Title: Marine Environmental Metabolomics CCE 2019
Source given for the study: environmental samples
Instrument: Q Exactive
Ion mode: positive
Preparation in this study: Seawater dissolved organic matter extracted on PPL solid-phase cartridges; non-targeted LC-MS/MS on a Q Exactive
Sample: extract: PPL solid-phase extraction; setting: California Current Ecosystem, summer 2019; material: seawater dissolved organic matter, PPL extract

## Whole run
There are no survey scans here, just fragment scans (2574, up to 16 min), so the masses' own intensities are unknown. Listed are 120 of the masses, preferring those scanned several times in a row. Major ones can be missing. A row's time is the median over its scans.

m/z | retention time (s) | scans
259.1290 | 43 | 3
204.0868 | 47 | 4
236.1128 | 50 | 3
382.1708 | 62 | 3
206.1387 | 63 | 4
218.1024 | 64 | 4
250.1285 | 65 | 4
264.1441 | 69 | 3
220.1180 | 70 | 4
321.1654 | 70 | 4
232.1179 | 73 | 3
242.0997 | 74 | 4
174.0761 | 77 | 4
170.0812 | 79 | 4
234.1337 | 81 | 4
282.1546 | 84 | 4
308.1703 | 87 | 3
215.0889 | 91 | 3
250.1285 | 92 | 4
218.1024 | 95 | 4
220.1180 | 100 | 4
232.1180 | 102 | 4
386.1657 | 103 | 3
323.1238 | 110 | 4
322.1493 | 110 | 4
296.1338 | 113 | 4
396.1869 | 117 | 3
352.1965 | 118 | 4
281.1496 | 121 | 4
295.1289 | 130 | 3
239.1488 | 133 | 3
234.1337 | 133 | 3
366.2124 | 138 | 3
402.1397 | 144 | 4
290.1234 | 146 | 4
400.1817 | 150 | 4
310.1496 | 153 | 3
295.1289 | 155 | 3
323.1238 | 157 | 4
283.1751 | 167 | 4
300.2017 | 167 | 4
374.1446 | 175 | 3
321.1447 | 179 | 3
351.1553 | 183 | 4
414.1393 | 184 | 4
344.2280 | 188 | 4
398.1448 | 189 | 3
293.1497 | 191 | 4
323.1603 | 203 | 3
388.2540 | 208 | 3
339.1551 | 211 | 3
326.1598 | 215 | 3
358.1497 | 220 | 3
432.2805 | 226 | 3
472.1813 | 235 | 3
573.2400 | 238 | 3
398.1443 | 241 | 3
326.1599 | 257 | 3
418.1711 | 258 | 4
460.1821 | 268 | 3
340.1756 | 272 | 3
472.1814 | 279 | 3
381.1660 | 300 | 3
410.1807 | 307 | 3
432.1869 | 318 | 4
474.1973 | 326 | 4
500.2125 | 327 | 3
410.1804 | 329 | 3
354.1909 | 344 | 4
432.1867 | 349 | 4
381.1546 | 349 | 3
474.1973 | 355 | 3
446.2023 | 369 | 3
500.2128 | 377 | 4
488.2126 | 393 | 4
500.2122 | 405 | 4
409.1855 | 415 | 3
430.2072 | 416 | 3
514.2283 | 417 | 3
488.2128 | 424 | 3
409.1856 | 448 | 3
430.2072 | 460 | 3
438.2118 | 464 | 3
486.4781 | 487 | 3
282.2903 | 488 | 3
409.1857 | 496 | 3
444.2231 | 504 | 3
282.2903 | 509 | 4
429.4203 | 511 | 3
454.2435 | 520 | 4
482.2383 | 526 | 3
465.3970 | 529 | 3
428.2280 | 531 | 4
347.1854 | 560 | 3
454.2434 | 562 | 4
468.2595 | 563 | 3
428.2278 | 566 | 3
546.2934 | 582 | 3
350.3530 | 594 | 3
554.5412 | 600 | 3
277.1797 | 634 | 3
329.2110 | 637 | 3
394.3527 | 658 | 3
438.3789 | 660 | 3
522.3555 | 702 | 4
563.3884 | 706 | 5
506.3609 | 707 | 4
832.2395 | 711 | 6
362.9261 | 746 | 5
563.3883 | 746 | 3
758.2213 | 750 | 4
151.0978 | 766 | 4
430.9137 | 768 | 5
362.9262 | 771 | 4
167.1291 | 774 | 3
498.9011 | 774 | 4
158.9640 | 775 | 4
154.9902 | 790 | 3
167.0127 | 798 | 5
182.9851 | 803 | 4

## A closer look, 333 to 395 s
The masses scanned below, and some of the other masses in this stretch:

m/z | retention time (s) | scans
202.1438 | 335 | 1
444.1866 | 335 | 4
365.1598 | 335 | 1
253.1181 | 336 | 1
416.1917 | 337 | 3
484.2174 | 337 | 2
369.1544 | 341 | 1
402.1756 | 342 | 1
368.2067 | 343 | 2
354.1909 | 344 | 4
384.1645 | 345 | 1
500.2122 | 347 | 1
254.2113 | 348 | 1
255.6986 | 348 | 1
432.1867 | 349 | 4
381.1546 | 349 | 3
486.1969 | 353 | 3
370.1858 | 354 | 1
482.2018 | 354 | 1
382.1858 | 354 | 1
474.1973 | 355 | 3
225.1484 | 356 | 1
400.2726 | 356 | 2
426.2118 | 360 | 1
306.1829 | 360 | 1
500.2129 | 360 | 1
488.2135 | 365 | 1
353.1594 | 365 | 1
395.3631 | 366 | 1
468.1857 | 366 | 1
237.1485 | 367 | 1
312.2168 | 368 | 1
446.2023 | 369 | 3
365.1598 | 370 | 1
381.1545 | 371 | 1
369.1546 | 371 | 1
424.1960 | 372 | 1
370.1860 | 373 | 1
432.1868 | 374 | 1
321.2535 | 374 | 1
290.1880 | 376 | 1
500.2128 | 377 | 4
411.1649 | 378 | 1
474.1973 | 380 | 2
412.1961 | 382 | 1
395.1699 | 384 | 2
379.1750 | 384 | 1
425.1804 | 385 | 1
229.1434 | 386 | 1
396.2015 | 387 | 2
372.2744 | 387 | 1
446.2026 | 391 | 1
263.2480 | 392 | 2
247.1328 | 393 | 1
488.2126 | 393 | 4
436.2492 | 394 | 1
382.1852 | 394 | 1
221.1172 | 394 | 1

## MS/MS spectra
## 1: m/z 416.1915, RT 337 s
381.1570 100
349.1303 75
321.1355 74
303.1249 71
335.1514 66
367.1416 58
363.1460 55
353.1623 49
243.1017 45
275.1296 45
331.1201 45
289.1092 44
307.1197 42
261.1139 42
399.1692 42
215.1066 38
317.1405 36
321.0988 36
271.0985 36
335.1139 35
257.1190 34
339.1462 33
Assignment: Ion C19H30NO9+, likely [M+NH4]+ of C19H26O9; structure open.

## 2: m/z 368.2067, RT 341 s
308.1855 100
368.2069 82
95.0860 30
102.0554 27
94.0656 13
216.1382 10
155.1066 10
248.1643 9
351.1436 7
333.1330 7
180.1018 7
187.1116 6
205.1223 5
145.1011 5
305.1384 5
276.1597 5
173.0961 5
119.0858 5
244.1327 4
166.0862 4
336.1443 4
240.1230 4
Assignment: Ion C19H30NO6+, likely [M+H]+ of C19H29NO6; structure open.

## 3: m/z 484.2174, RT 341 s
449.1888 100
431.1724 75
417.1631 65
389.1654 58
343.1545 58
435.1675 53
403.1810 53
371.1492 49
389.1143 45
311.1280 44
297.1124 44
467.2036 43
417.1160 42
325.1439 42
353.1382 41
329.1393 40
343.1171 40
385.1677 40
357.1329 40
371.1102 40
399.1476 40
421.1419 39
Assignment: The ion is C23H34NO10+.

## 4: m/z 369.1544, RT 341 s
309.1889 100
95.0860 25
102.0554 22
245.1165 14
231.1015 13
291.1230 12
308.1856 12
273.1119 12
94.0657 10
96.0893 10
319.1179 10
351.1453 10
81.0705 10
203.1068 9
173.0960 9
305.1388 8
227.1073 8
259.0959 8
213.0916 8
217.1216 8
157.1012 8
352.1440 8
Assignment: Ion C18H25O8+, likely [M+H]+ of C18H24O8; structure open.

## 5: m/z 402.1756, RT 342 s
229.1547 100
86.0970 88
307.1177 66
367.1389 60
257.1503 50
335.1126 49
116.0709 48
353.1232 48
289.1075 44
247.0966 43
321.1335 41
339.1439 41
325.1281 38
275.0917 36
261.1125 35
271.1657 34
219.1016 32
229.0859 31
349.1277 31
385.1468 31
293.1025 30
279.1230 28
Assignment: The ion is C18H28NO9+.
Peak formulas, by exact mass:
m/z 219.1016 C13H15O3+
m/z 261.1125 C15H17O4+
m/z 275.0917 C15H15O5+
m/z 279.1230 C15H19O5+
m/z 289.1075 C16H17O5+
m/z 293.1025 C15H17O6+
m/z 307.1177 C16H19O6+
m/z 321.1335 C17H21O6+
m/z 325.1281 C16H21O7+ (C2H7NO2 lost)
m/z 335.1126 C17H19O7+
m/z 339.1439 C17H23O7+ (CH5NO2 lost)
m/z 353.1232 C17H21O8+
m/z 367.1389 C18H23O8+ (H2O + NH3 lost)

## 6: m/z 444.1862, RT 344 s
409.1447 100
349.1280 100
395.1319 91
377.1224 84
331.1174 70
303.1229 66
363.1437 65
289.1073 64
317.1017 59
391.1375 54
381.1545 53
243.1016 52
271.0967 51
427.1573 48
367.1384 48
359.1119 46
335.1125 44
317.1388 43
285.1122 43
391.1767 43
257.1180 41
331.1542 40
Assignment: Ion C20H30NO10+, likely [M+NH4]+ of C20H26O10; structure open.

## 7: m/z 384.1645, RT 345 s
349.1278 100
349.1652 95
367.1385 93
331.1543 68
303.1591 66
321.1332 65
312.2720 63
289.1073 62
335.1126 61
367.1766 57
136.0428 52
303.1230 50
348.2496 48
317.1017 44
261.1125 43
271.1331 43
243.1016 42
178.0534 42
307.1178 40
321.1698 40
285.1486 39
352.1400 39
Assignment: The ion is C18H26NO8+.

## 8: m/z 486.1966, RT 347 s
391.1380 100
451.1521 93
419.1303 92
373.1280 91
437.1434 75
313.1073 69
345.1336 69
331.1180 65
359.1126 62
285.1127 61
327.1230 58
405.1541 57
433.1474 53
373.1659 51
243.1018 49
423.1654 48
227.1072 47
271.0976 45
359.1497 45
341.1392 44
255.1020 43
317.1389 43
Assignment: Ion C22H32NO11+, likely [M+NH4]+ of C22H28O11; structure open.
Peak formulas, by exact mass:
m/z 227.1072 C15H15O2+
m/z 243.1018 C15H15O3+
m/z 255.1020 C16H15O3+
m/z 317.1389 C18H21O5+
m/z 327.1230 C19H19O5+
m/z 341.1392 C20H21O5+
m/z 345.1336 C19H21O6+
m/z 359.1126 C19H19O7+
m/z 359.1497 C20H23O6+
m/z 373.1280 C20H21O7+
m/z 373.1659 C21H25O6+
m/z 423.1654 C21H27O9+ (CH5NO2 lost)

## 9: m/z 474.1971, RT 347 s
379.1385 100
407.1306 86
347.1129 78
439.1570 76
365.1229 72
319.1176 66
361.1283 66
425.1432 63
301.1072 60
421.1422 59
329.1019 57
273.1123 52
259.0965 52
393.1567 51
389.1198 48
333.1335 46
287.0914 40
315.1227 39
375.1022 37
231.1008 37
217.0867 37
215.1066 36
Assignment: Ion C21H32NO11+, likely [M+NH4]+ of C21H28O11; structure open.

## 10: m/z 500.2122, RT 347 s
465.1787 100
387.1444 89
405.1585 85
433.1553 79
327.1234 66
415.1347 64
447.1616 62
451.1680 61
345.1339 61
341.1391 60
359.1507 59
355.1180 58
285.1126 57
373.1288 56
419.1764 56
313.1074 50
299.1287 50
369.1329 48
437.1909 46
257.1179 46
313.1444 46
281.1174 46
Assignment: The ion is C23H34NO11+.

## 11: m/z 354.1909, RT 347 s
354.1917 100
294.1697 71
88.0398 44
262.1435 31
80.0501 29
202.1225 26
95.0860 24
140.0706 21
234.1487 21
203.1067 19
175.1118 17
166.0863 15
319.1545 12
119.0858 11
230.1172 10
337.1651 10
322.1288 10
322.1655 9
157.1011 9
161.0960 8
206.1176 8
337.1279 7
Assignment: Ion C18H28NO6+, likely [M+H]+ of C18H27NO6; structure open.
Candidates for C18H27NO6 [M+H]+, with the chance of each:
COC(=O)CC1C(C(C)=CC=CC(C)C(=O)OC)CNC1C(=O)OC (in silico) (0.14)
other (0.86)
Peak formulas, by exact mass:
m/z 80.0501 C5H6N+
m/z 88.0398 C3H6NO2+
m/z 95.0860 C7H11+
m/z 119.0858 C9H11+
m/z 140.0706 C7H10NO2+
m/z 157.1011 C12H13+
m/z 161.0960 C11H13O+
m/z 166.0863 C9H12NO2+
m/z 175.1118 C12H15O+
m/z 202.1225 C13H16NO+
m/z 203.1067 C13H15O2+
m/z 206.1176 C12H16NO2+
m/z 234.1487 C14H20NO2+
m/z 319.1545 C18H23O5+ (H2O + NH3 lost)
m/z 322.1655 C17H24NO5+ (CH4O lost)
m/z 337.1651 C18H25O6+ (NH3 lost)
m/z 354.1917 precursor

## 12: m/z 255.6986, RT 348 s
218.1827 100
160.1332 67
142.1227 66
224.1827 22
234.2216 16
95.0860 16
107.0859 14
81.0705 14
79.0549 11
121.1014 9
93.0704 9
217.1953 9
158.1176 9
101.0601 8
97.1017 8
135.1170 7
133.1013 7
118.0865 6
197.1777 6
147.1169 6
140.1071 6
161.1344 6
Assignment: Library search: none. No formula scored well.

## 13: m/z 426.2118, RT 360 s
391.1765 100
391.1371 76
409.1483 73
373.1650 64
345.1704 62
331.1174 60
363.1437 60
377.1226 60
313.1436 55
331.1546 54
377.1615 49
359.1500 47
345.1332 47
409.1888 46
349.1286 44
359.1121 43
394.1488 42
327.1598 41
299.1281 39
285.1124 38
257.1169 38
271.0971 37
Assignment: Ion C21H32NO8+, likely [M+NH4]+ of C21H28O8; structure open.
Peak formulas, by exact mass:
m/z 299.1281 C18H19O4+
m/z 313.1436 C19H21O4+
m/z 327.1598 C20H23O4+
m/z 331.1174 C18H19O6+
m/z 331.1546 C19H23O5+
m/z 345.1332 C19H21O6+
m/z 345.1704 C20H25O5+
m/z 349.1286 C18H21O7+
m/z 359.1500 C20H23O6+
m/z 363.1437 C19H23O7+
m/z 373.1650 C21H25O6+ (2 H2O + NH3 lost)
m/z 377.1615 C20H25O7+
m/z 391.1765 C21H27O7+ (H2O + NH3 lost)

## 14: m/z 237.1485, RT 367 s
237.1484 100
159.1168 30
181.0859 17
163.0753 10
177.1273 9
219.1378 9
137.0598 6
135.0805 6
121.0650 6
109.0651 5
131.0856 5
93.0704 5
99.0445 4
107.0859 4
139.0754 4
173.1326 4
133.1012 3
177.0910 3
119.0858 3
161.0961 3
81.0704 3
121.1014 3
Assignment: Ion C14H21O3+, likely [M+H]+ of C14H20O3; structure open.
Peak formulas, by exact mass:
m/z 81.0704 C6H9+
m/z 93.0704 C7H9+
m/z 99.0445 C5H7O2+
m/z 107.0859 C8H11+
m/z 109.0651 C7H9O+
m/z 119.0858 C9H11+
m/z 121.0650 C8H9O+
m/z 121.1014 C9H13+
m/z 131.0856 C10H11+
m/z 133.1012 C10H13+
m/z 135.0805 C9H11O+
m/z 137.0598 C8H9O2+
m/z 139.0754 C8H11O2+ (C6H10O lost)
m/z 159.1168 C12H15+ (C2H6O3 lost)
m/z 161.0961 C11H13O+ (C3H8O2 lost)
m/z 163.0753 C10H11O2+ (C4H10O lost)
m/z 173.1326 C13H17+ (CH2O2 + H2O lost)
m/z 177.0910 C11H13O2+ (C3H8O lost)
m/z 177.1273 C12H17O+ (C2H4O2 lost)
m/z 181.0859 C10H13O3+ (C4H8 lost)
m/z 219.1378 C14H19O2+ (H2O lost)
m/z 237.1484 precursor

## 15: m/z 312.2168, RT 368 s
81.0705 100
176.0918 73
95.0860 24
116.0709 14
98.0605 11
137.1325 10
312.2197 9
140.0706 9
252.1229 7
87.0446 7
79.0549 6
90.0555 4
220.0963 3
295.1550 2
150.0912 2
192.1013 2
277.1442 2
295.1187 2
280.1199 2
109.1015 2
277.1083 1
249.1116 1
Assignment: Ion C17H30NO4+, likely [M+H]+ of C17H29NO4; structure open.
Peak formulas, by exact mass:
m/z 79.0549 C6H7+
m/z 81.0705 C6H9+
m/z 87.0446 C4H7O2+
m/z 95.0860 C7H11+
m/z 98.0605 C5H8NO+
m/z 116.0709 C5H10NO2+
m/z 137.1325 C10H17+
m/z 140.0706 C7H10NO2+
m/z 176.0918 C7H14NO4+
m/z 312.2197 precursor

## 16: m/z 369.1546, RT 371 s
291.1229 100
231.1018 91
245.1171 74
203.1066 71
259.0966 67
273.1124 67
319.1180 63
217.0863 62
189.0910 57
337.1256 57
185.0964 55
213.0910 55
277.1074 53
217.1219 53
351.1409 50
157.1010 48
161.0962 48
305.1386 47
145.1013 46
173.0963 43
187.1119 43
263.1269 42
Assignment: The ion is C18H25O8+.
Peak formulas, by exact mass:
m/z 145.1013 C11H13+
m/z 157.1010 C12H13+
m/z 161.0962 C11H13O+
m/z 173.0963 C12H13O+
m/z 185.0964 C13H13O+
m/z 187.1119 C13H15O+
m/z 189.0910 C12H13O2+
m/z 203.1066 C13H15O2+
m/z 217.0863 C13H13O3+
m/z 231.1018 C14H15O3+
m/z 245.1171 C15H17O3+
m/z 259.0966 C15H15O4+
m/z 273.1124 C16H17O4+
m/z 277.1074 C15H17O5+ (C3H8O3 lost)
m/z 291.1229 C16H19O5+ (C2H6O3 lost)
m/z 305.1386 C17H21O5+ (CH2O2 + H2O lost)
m/z 319.1180 C17H19O6+

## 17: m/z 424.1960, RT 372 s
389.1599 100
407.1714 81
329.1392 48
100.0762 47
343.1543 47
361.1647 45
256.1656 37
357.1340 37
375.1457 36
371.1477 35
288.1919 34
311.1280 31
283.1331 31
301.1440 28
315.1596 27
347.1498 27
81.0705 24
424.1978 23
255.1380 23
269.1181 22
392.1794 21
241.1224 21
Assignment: The ion is C21H30NO8+.
Peak formulas, by exact mass:
m/z 81.0705 C6H9+
m/z 241.1224 C16H17O2+
m/z 255.1380 C17H19O2+
m/z 283.1331 C18H19O3+
m/z 301.1440 C18H21O4+
m/z 311.1280 C19H19O4+
m/z 315.1596 C19H23O4+
m/z 329.1392 C19H21O5+
m/z 343.1543 C20H23O5+
m/z 347.1498 C19H23O6+ (C2H7NO2 lost)
m/z 357.1340 C20H21O6+
m/z 361.1647 C20H25O6+ (CH5NO2 lost)
m/z 375.1457 C20H23O7+
m/z 389.1599 C21H25O7+ (H2O + NH3 lost)
m/z 407.1714 C21H27O8+ (NH3 lost)
m/z 424.1978 precursor

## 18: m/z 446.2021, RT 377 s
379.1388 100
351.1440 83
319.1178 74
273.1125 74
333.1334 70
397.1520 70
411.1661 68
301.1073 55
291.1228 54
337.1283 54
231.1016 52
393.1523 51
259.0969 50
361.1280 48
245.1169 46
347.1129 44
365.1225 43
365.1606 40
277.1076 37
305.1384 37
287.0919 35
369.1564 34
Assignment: Ion C20H32NO10+, likely [M+NH4]+ of C20H28O10; structure open.
Peak formulas, by exact mass:
m/z 231.1016 C14H15O3+
m/z 301.1073 C17H17O5+
m/z 305.1384 C17H21O5+
m/z 319.1178 C17H19O6+
m/z 333.1334 C18H21O6+
m/z 337.1283 C17H21O7+
m/z 347.1129 C18H19O7+
m/z 351.1440 C18H23O7+
m/z 365.1606 C19H25O7+
m/z 369.1564 C18H25O8+ (C2H7NO2 lost)
m/z 379.1388 C19H23O8+
m/z 397.1520 C19H25O9+
m/z 411.1661 C20H27O9+ (H2O + NH3 lost)

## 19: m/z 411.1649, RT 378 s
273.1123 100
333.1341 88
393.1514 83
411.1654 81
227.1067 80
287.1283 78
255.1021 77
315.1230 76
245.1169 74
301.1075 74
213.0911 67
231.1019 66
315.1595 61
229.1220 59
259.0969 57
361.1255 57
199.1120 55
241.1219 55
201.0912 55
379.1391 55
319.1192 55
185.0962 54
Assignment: Ion C20H27O9+, likely [M+H]+ of C20H26O9; structure open.
Peak formulas, by exact mass:
m/z 185.0962 C13H13O+
m/z 199.1120 C14H15O+
m/z 201.0912 C13H13O2+
m/z 213.0911 C14H13O2+
m/z 227.1067 C15H15O2+
m/z 229.1220 C15H17O2+
m/z 231.1019 C14H15O3+
m/z 259.0969 C15H15O4+
m/z 273.1123 C16H17O4+
m/z 287.1283 C17H19O4+
m/z 301.1075 C17H17O5+
m/z 315.1230 C18H19O5+
m/z 315.1595 C19H23O4+ (CH4O5 lost)
m/z 319.1192 C17H19O6+ (C3H8O3 lost)
m/z 333.1341 C18H21O6+ (C2H6O3 lost)
m/z 379.1391 C19H23O8+ (CH4O lost)
m/z 411.1654 precursor

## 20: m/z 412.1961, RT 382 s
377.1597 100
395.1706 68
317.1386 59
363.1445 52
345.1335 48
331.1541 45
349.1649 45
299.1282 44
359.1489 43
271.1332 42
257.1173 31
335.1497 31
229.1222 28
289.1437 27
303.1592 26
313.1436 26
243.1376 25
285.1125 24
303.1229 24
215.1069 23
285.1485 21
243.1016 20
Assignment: Ion C20H30NO8+, likely [M+NH4]+ of C20H26O8; structure open.
Peak formulas, by exact mass:
m/z 215.1069 C14H15O2+
m/z 229.1222 C15H17O2+
m/z 271.1332 C17H19O3+
m/z 285.1125 C17H17O4+
m/z 285.1485 C18H21O3+
m/z 289.1437 C17H21O4+
m/z 299.1282 C18H19O4+
m/z 303.1229 C17H19O5+
m/z 303.1592 C18H23O4+
m/z 313.1436 C19H21O4+
m/z 317.1386 C18H21O5+
m/z 331.1541 C19H23O5+
m/z 335.1497 C18H23O6+ (C2H7NO2 lost)
m/z 345.1335 C19H21O6+
m/z 349.1649 C19H25O6+ (CH5NO2 lost)
m/z 359.1489 C20H23O6+ (2 H2O + NH3 lost)
m/z 363.1445 C19H23O7+
m/z 377.1597 C20H25O7+ (H2O + NH3 lost)
m/z 395.1706 C20H27O8+ (NH3 lost)

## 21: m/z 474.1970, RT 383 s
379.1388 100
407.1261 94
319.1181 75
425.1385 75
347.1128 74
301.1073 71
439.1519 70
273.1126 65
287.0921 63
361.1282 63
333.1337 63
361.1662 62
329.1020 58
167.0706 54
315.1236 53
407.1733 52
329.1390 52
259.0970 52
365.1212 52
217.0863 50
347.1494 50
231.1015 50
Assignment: The ion is C21H32NO11+.
Peak formulas, by exact mass:
m/z 167.0706 C9H11O3+
m/z 217.0863 C13H13O3+
m/z 231.1015 C14H15O3+
m/z 259.0970 C15H15O4+
m/z 315.1236 C18H19O5+
m/z 329.1020 C18H17O6+
m/z 329.1390 C19H21O5+
m/z 333.1337 C18H21O6+
m/z 347.1128 C18H19O7+
m/z 347.1494 C19H23O6+
m/z 361.1282 C19H21O7+
m/z 361.1662 C20H25O6+
m/z 379.1388 C19H23O8+

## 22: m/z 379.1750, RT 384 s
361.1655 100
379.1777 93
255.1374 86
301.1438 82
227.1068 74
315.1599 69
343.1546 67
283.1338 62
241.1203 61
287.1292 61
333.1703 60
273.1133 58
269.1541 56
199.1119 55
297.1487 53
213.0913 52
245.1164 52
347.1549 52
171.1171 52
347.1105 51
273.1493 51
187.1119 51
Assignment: The ion is C20H27O7+.
Peak formulas, by exact mass:
m/z 171.1171 C13H15+
m/z 187.1119 C13H15O+
m/z 199.1119 C14H15O+
m/z 213.0913 C14H13O2+
m/z 227.1068 C15H15O2+
m/z 269.1541 C18H21O2+
m/z 273.1133 C16H17O4+
m/z 273.1493 C17H21O3+
m/z 283.1338 C18H19O3+
m/z 287.1292 C17H19O4+ (C3H8O3 lost)
m/z 297.1487 C19H21O3+
m/z 301.1438 C18H21O4+ (C2H6O3 lost)
m/z 315.1599 C19H23O4+ (CH2O2 + H2O lost)
m/z 333.1703 C19H25O5+ (CH2O2 lost)
m/z 343.1546 C20H23O5+ (2 H2O lost)
m/z 361.1655 C20H25O6+ (H2O lost)
m/z 379.1777 precursor

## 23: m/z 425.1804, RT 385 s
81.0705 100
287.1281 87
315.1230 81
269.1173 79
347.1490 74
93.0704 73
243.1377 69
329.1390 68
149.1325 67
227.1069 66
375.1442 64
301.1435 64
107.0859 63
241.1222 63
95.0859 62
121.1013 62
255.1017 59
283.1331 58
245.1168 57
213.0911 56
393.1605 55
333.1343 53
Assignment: The ion is C21H29O9+.
Peak formulas, by exact mass:
m/z 81.0705 C6H9+
m/z 93.0704 C7H9+
m/z 95.0859 C7H11+
m/z 107.0859 C8H11+
m/z 121.1013 C9H13+
m/z 149.1325 C11H17+
m/z 213.0911 C14H13O2+
m/z 227.1069 C15H15O2+
m/z 241.1222 C16H17O2+
m/z 283.1331 C18H19O3+
m/z 287.1281 C17H19O4+
m/z 301.1435 C18H21O4+
m/z 315.1230 C18H19O5+
m/z 329.1390 C19H21O5+
m/z 333.1343 C18H21O6+ (C3H8O3 lost)
m/z 347.1490 C19H23O6+ (C2H6O3 lost)
m/z 375.1442 C20H23O7+

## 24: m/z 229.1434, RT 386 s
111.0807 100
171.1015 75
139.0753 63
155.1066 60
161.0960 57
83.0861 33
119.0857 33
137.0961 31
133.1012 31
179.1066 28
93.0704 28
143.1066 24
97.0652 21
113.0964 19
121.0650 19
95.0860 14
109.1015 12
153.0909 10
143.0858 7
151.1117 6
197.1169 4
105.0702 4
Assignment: Ion C12H21O4+, likely [M+H]+ of C12H20O4; structure open.
Peak formulas, by exact mass:
m/z 83.0861 C6H11+
m/z 93.0704 C7H9+
m/z 95.0860 C7H11+
m/z 97.0652 C6H9O+
m/z 105.0702 C8H9+
m/z 109.1015 C8H13+
m/z 111.0807 C7H11O+
m/z 113.0964 C7H13O+
m/z 119.0857 C9H11+
m/z 121.0650 C8H9O+
m/z 133.1012 C10H13+
m/z 137.0961 C9H13O+ (C3H8O3 lost)
m/z 139.0753 C8H11O2+ (C4H10O2 lost)
m/z 143.0858 C11H11+
m/z 143.1066 C8H15O2+ (C4H6O2 lost)
m/z 151.1117 C10H15O+ (C2H6O3 lost)
m/z 153.0909 C9H13O2+ (C3H8O2 lost)
m/z 155.1066 C9H15O2+ (C3H6O2 lost)
m/z 161.0960 C11H13O+
m/z 171.1015 C9H15O3+ (C3H6O lost)
m/z 179.1066 C11H15O2+
m/z 197.1169 C11H17O3+ (CH4O lost)

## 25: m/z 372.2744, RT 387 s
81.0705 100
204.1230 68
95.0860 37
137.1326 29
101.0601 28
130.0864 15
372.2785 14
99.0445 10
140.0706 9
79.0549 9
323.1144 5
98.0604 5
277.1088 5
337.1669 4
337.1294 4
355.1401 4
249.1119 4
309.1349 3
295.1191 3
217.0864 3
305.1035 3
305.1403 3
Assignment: The ion is C20H38NO5+.
Peak formulas, by exact mass:
m/z 79.0549 C6H7+
m/z 81.0705 C6H9+
m/z 95.0860 C7H11+
m/z 98.0604 C5H8NO+
m/z 99.0445 C5H7O2+
m/z 101.0601 C5H9O2+
m/z 130.0864 C6H12NO2+
m/z 137.1326 C10H17+
m/z 140.0706 C7H10NO2+
m/z 204.1230 C9H18NO4+
m/z 372.2785 precursor

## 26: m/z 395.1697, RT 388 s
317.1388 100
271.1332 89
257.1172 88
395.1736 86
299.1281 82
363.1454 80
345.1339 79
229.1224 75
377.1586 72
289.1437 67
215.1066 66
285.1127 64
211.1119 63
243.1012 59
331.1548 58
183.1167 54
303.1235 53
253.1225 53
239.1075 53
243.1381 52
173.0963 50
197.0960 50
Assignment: The ion is C20H27O8+.
Peak formulas, by exact mass:
m/z 173.0963 C12H13O+
m/z 183.1167 C14H15+
m/z 197.0960 C14H13O+
m/z 211.1119 C15H15O+
m/z 215.1066 C14H15O2+
m/z 229.1224 C15H17O2+
m/z 243.1381 C16H19O2+
m/z 253.1225 C17H17O2+
m/z 257.1172 C16H17O3+
m/z 271.1332 C17H19O3+
m/z 285.1127 C17H17O4+
m/z 289.1437 C17H21O4+
m/z 299.1281 C18H19O4+
m/z 303.1235 C17H19O5+ (C3H8O3 lost)
m/z 317.1388 C18H21O5+ (C2H6O3 lost)
m/z 331.1548 C19H23O5+ (CH2O2 + H2O lost)
m/z 345.1339 C19H21O6+
m/z 363.1454 C19H23O7+ (CH4O lost)
m/z 395.1736 precursor

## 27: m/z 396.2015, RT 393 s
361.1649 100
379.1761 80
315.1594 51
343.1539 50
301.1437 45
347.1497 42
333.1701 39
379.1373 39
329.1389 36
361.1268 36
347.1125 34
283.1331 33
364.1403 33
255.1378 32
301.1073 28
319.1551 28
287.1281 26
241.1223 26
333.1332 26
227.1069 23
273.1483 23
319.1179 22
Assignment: Ion C20H30NO7+, likely [M+NH4]+ of C20H26O7; structure open.
Peak formulas, by exact mass:
m/z 255.1378 C17H19O2+
m/z 283.1331 C18H19O3+
m/z 287.1281 C17H19O4+
m/z 301.1073 C17H17O5+
m/z 301.1437 C18H21O4+
m/z 315.1594 C19H23O4+
m/z 319.1179 C17H19O6+
m/z 319.1551 C18H23O5+ (C2H7NO2 lost)
m/z 329.1389 C19H21O5+
m/z 333.1332 C18H21O6+
m/z 333.1701 C19H25O5+ (CH5NO2 lost)
m/z 343.1539 C20H23O5+ (2 H2O + NH3 lost)
m/z 347.1497 C19H23O6+
m/z 361.1649 C20H25O6+ (H2O + NH3 lost)
m/z 379.1761 C20H27O7+ (NH3 lost)

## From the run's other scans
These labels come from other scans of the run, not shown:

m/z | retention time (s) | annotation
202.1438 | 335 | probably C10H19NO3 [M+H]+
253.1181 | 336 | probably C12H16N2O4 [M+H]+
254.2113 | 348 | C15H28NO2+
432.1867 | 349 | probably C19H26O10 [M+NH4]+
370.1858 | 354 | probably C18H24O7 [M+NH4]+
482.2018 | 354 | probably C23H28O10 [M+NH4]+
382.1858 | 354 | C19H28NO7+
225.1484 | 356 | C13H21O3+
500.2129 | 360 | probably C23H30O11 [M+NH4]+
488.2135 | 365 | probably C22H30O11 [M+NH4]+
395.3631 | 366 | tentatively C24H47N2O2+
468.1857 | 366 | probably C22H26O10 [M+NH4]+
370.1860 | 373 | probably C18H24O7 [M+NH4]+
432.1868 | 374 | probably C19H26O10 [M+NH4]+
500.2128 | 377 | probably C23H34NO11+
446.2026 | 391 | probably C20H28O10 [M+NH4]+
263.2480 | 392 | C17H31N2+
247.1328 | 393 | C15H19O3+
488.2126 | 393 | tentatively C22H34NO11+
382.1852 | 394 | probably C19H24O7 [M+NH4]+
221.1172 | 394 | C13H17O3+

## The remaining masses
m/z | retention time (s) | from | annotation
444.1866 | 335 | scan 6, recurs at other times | probably C20H26O10 [M+NH4]+ (perhaps background, or a peak's tail)
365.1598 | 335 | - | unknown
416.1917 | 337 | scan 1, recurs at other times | probably C19H26O9 [M+NH4]+ (perhaps background, or a peak's tail)
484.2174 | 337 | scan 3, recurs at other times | probably C23H34NO10+ (perhaps background, or a peak's tail)
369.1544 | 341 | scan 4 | probably C18H24O8 [M+H]+
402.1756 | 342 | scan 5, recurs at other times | C18H28NO9+ (perhaps background, or a peak's tail)
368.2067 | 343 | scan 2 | probably C19H29NO6 [M+H]+
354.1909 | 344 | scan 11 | probably C18H27NO6 [M+H]+
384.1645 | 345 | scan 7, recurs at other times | probably C18H26NO8+ (perhaps background, or a peak's tail)
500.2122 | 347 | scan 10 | probably C23H34NO11+
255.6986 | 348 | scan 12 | unknown
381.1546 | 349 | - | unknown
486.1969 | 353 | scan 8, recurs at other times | probably C22H28O11 [M+NH4]+ (perhaps background, or a peak's tail)
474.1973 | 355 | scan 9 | probably C21H28O11 [M+NH4]+
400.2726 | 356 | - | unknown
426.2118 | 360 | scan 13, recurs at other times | probably C21H28O8 [M+NH4]+ (perhaps background, or a peak's tail)
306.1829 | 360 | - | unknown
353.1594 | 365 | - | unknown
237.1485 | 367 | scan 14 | probably C14H20O3 [M+H]+
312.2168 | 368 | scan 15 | probably C17H29NO4 [M+H]+
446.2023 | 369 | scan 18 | probably C20H28O10 [M+NH4]+
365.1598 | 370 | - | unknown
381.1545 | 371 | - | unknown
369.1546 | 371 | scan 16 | C18H25O8+
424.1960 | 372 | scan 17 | C21H30NO8+
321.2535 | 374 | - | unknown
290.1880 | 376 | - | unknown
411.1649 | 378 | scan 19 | probably C20H26O9 [M+H]+
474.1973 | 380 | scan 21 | C21H32NO11+
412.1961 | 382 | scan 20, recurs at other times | probably C20H26O8 [M+NH4]+ (perhaps background, or a peak's tail)
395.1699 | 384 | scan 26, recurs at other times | C20H27O8+ (perhaps background, or a peak's tail)
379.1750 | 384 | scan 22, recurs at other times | C20H27O7+ (perhaps background, or a peak's tail)
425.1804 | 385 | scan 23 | C21H29O9+
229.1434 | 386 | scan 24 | probably C12H20O4 [M+H]+
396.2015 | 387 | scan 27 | probably C20H26O7 [M+NH4]+
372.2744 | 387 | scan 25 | C20H38NO5+
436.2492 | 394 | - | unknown